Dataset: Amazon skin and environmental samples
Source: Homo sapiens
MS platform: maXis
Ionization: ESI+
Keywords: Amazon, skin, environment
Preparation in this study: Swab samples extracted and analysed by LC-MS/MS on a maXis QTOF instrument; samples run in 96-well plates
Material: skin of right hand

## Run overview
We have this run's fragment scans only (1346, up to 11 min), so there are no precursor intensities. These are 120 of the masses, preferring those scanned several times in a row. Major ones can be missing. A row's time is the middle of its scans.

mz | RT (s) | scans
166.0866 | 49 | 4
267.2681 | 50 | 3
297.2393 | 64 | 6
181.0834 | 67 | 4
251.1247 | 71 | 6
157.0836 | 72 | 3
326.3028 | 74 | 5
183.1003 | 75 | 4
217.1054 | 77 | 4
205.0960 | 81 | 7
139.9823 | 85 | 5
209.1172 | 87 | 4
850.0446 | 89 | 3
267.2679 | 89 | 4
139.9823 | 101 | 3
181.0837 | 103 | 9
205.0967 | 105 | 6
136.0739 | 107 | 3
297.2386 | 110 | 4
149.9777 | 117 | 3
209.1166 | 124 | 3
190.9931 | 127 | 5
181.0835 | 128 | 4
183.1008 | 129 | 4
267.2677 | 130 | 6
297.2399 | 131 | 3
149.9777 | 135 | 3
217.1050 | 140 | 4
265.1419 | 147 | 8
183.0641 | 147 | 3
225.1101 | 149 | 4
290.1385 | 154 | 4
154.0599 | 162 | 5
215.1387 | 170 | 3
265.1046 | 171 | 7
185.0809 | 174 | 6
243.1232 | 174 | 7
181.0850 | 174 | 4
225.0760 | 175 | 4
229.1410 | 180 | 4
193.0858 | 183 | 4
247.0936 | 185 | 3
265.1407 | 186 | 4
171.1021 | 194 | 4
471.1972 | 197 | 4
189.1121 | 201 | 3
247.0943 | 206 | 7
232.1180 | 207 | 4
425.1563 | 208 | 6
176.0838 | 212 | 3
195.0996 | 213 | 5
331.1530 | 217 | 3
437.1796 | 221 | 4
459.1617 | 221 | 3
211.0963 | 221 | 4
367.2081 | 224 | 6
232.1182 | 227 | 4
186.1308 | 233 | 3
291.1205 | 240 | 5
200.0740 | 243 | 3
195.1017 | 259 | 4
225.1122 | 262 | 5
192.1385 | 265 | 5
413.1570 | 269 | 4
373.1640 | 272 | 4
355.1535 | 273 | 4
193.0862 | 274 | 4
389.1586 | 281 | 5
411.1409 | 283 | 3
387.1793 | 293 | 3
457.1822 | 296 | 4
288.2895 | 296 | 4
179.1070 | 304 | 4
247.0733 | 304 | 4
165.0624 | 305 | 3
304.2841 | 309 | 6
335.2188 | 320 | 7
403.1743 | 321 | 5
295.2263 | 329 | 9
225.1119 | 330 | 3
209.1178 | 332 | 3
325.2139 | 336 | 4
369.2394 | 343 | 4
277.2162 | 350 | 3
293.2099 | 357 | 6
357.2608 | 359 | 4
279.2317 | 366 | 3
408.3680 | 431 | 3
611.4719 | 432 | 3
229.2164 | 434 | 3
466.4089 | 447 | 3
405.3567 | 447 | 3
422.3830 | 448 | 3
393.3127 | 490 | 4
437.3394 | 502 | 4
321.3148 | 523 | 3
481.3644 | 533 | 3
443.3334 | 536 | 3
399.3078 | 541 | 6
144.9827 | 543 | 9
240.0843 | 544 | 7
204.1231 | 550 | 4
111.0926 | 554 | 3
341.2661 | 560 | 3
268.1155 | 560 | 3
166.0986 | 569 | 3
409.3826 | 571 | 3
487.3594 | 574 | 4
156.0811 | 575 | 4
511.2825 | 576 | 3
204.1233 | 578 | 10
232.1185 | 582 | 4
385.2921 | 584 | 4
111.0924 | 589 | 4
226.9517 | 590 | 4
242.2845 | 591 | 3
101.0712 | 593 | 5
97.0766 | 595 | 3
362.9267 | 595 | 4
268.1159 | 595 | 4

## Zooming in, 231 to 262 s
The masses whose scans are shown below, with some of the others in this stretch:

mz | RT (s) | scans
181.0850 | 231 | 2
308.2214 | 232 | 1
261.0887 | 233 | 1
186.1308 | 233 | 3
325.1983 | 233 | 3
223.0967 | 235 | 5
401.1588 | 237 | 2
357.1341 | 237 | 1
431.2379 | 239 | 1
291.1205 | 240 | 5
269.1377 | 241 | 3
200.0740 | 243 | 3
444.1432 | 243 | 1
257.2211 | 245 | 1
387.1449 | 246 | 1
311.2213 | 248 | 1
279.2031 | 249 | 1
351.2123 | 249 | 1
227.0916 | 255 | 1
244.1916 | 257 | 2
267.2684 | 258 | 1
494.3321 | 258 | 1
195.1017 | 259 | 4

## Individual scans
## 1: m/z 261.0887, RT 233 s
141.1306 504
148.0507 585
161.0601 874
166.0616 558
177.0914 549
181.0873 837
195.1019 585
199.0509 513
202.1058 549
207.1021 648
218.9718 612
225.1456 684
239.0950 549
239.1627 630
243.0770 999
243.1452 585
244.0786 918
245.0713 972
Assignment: Mass differences fit H2O to 243.0770.

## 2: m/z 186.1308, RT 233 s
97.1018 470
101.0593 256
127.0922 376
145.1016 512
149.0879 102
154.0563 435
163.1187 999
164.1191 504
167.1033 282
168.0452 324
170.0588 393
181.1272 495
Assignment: By mass alone: 97.1018 C7H13+.

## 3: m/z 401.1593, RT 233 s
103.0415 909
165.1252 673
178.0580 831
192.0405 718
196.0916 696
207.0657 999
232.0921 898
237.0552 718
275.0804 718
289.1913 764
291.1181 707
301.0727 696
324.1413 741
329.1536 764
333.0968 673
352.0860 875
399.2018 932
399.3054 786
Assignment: Ion formula probably C22H25O7+. This scan alone may not settle the call.

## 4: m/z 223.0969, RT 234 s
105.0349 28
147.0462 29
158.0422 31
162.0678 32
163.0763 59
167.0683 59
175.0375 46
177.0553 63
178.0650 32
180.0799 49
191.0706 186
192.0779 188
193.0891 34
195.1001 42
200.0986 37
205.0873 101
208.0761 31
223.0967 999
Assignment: Composition C12H15O4+; not identified further.

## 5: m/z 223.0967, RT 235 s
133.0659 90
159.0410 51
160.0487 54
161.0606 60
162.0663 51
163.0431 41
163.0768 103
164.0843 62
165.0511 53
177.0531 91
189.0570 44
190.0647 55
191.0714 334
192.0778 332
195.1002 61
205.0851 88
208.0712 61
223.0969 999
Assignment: Composition C12H15O4+; not identified further. This scan alone may not settle the call.
Fragment ions:
- m/z 223.0969 precursor
- m/z 205.0851 C12H13O3+ (loss of H2O)
- m/z 192.0778 C11H12O3+•
- m/z 191.0714 C11H11O3+ (loss of CH4O)
- m/z 164.0843 C10H12O2+•
- m/z 161.0606 C10H9O2+ (loss of C2H6O2)

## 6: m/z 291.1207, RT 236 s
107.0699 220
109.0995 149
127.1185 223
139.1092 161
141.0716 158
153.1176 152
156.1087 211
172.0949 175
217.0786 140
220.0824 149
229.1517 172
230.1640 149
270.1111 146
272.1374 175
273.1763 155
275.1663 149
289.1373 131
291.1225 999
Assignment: Ion formula probably C14H20NaO5+. This scan alone may not settle the call. Much of the strong signal is not assigned to this ion.

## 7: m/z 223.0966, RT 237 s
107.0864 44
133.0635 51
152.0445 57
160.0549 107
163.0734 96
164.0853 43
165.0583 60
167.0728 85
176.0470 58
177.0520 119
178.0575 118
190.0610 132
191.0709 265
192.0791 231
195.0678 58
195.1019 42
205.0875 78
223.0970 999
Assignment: Composition C12H15O4+; not identified further.

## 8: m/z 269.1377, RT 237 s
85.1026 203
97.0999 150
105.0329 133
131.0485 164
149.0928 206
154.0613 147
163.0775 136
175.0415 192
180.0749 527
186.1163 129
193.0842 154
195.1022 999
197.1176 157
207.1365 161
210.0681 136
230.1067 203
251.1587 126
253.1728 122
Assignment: Ion formula probably C14H21O5+. This scan alone may not settle the call.

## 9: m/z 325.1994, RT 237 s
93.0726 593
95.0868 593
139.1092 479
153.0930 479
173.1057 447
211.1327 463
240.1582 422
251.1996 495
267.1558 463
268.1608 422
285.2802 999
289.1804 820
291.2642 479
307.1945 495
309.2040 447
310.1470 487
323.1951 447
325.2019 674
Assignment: Ion formula probably C18H29O5+. This scan alone may not settle the call. Much of the strong signal is not assigned to this ion.

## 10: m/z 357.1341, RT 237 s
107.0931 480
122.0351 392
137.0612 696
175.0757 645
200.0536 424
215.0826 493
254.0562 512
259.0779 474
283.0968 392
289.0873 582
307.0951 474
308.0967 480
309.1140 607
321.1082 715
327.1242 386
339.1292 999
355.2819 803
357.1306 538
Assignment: Ion C20H21O6+, likely [M+H]+ of C20H20O6; structure open.

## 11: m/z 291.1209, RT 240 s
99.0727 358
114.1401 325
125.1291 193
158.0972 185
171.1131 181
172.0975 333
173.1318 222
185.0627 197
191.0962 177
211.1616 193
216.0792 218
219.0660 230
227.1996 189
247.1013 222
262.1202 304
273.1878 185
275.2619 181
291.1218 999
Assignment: Ion formula probably C14H20NaO5+. This scan alone may not settle the call. Much of the strong signal is not assigned to this ion.

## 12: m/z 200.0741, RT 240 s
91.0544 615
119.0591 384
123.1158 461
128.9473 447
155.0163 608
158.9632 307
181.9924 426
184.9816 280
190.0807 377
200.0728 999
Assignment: Ion formula probably C9H14NO2S+. Much of the strong signal is not assigned to this ion.

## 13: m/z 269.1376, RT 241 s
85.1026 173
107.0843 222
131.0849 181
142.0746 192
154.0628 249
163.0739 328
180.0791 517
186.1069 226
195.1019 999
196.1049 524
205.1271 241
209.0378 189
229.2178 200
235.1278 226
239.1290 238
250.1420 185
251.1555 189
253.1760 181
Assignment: Ion formula probably C14H21O5+. This scan alone may not settle the call.

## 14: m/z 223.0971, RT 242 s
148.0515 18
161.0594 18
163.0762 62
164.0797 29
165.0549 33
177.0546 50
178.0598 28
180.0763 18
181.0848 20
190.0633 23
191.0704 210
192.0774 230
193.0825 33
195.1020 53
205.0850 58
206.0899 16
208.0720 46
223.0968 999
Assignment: Tentatively 3,4,5-trimethoxycinnamic aldehyde, COc1cc(C=CC=O)cc(OC)c1OC (C12H14O4, [M+H]+).
Candidates for C12H14O4 [M+H]+, with the chance of each:
- 3,4,5-trimethoxycinnamic aldehyde, COc1cc(C=CC=O)cc(OC)c1OC (67%)
- Apiole, C=CCc1cc(OC)c2c(c1OC)OCO2 (5%)
- 3-(2,4,5-Trimethoxyphenyl)-2-propenal, COc1cc(OC)c(OC)cc1C=CC=O (5%)
- not listed (23%)
Fragment ions:
- m/z 223.0968 precursor
- m/z 208.0720 C11H12O4+•
- m/z 205.0850 C12H13O3+ (loss of H2O)
- m/z 195.1020 C11H15O3+ (loss of CO)
- m/z 192.0774 C11H12O3+•
- m/z 191.0704 C11H11O3+ (loss of CH4O)
- m/z 181.0848 C10H13O3+ (loss of C2H2O)
- m/z 177.0546 C10H9O3+ (loss of C2H6O)
- m/z 165.0549 C9H9O3+ (loss of C3H6O)
- m/z 163.0762 C10H11O2+ (loss of C2H4O2)
- m/z 161.0594 C10H9O2+ (loss of C2H6O2)

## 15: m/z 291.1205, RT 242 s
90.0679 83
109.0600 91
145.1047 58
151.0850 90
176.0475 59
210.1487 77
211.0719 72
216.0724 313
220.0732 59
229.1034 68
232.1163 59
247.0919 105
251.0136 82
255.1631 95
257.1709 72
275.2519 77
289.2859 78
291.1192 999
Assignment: Ion formula probably C14H20NaO5+. This scan alone may not settle the call.

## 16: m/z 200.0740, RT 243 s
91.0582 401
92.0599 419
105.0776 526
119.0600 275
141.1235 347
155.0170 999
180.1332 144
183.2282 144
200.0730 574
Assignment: Ion C9H14NO2S+, likely [M+H]+ of C9H13NO2S; structure open.
Candidates for C9H13NO2S [M+H]+, with the chance of each:
- Ethyl tosylamide, CCNS(=O)(=O)c1ccc(C)cc1 (16%)
- N-Ethyl-o-toluenesulfonamide, CCNS(=O)(=O)c1ccccc1C (6%)
- N1,N1,4-trimethylbenzene-1-sulfonamide, Cc1ccc(S(=O)(=O)N(C)C)cc1 (4%)
- not listed (74%)
Fragment ions:
- m/z 200.0730 precursor
- m/z 155.0170 C7H7O2S+ (loss of C2H7N)
- m/z 91.0582 C4H11S+

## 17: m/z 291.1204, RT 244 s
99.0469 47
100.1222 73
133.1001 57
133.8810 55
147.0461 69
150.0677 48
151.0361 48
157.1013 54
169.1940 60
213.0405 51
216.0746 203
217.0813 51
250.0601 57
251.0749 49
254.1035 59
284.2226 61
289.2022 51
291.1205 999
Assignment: Ion formula probably C14H20NaO5+.

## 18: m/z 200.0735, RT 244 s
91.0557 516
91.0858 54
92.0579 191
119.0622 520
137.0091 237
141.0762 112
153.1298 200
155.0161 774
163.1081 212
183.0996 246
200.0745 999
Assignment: Composition C9H14NO2S+; not identified further. This scan alone may not settle the call.

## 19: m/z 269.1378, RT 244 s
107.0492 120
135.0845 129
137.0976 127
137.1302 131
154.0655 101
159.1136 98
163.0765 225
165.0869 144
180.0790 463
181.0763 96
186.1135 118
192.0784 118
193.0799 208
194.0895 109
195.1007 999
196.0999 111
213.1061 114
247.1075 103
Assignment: Ion formula probably C14H21O5+. This scan alone may not settle the call.
Fragment ions:
- m/z 195.1007 C11H15O3+ (loss of C3H6O2)
- m/z 192.0784 C11H12O3+•
- m/z 180.0790 C10H12O3+•
- m/z 107.0492 C7H7O+

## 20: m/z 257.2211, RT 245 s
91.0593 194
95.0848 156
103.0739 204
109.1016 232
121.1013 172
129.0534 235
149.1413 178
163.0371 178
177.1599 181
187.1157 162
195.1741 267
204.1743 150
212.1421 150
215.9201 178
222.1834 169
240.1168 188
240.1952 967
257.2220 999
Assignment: Formula candidates: C14H29N2O2+ 0.48. Mass differences fit NH3 to 240.1952, H2O + NH3 to 222.1834. By mass alone: 109.1016 C8H13+, 95.0848 C7H11+.

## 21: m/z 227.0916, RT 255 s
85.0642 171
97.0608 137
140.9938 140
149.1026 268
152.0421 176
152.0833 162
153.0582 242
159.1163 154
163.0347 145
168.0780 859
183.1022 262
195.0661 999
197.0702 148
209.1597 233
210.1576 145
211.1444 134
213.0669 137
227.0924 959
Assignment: Ion C11H15O5+, likely [M+H]+ of C11H14O5; structure open.

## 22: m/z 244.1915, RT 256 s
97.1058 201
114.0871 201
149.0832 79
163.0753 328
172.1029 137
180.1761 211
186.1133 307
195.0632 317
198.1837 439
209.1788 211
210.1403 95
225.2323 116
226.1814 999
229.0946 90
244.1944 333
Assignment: Ion C13H26NO3+, likely [M+H]+ of C13H25NO3; structure open.

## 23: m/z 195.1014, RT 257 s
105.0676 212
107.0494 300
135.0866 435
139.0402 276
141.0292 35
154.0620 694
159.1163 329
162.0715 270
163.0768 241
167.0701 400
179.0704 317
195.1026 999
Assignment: Composition C11H15O3+; not identified further.

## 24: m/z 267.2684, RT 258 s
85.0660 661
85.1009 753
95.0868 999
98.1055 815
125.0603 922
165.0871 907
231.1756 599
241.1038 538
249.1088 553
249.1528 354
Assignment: Composition C18H35O+; not identified further.

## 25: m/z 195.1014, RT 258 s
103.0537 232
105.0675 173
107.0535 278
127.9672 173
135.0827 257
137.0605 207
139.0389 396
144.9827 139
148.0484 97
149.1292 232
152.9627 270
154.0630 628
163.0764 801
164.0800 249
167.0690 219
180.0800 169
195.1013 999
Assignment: Composition C11H15O3+; not identified further. This scan alone may not settle the call.
Fragment ions:
- m/z 195.1013 precursor
- m/z 163.0764 C10H11O2+ (loss of CH4O)
- m/z 154.0630 C8H10O3+•
- m/z 139.0389 C7H7O3+ (loss of C4H8)
- m/z 137.0605 C8H9O2+ (loss of C3H6O)
- m/z 103.0537 C8H7+ (loss of C3H8O3)

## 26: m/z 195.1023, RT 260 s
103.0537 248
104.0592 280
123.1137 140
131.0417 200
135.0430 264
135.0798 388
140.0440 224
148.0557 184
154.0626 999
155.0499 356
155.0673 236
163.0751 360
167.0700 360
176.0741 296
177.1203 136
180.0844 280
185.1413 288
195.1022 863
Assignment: Tentatively Methoxyeugenol, C=CCc1cc(OC)c(O)c(OC)c1 or a related isomer (C11H14O3, [M+H]+).
Candidates for C11H14O3 [M+H]+, with the chance of each:
- Methoxyeugenol, C=CCc1cc(OC)c(O)c(OC)c1 (44%)
- 2,5-Dimethoxy-4-(2-propenyl)phenol, C=CCc1cc(OC)c(O)cc1OC (6%)
- 4-cyclopropyl-2,6-dimethoxyphenol, COc1cc(C2CC2)cc(OC)c1O (6%)
- C=CCc1cc(O)c(OC)c(OC)c1 (5%)
- not listed (39%)
Fragment ions:
- m/z 195.1022 precursor
- m/z 167.0700 C9H11O3+ (loss of C2H4)
- m/z 163.0751 C10H11O2+ (loss of CH4O)
- m/z 154.0626 C8H10O3+•
- m/z 135.0798 C9H11O+ (loss of C2H4O2)
- m/z 135.0430 C8H7O2+ (loss of C3H8O)
- m/z 103.0537 C8H7+ (loss of C3H8O3)

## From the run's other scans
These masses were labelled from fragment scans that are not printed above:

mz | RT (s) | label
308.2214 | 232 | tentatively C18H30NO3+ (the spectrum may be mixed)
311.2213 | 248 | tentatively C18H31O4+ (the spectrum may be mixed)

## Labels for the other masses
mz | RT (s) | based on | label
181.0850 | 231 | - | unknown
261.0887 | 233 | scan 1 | unknown
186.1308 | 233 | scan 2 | unknown
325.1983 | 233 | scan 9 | tentatively C18H29O5+ (the spectrum may be mixed)
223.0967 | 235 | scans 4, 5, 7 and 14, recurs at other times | tentatively 3,4,5-trimethoxycinnamic aldehyde, C12H14O4 [M+H]+ (perhaps background, or a peak's tail)
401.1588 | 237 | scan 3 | tentatively C22H25O7+
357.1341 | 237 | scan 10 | probably C20H20O6 [M+H]+
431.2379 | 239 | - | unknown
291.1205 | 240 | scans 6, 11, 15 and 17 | tentatively C14H20NaO5+ (the spectrum may be mixed)
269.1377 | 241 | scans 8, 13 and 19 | tentatively C14H21O5+
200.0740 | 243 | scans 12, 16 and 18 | probably C9H13NO2S [M+H]+
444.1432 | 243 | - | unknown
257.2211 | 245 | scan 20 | unknown
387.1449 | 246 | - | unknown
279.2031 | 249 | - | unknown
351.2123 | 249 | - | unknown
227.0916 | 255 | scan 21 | probably C11H14O5 [M+H]+
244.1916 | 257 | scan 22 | probably C13H25NO3 [M+H]+
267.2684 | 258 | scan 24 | probably C18H35O+
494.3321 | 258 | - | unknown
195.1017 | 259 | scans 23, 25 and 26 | tentatively Methoxyeugenol or an isomer, C11H14O3 [M+H]+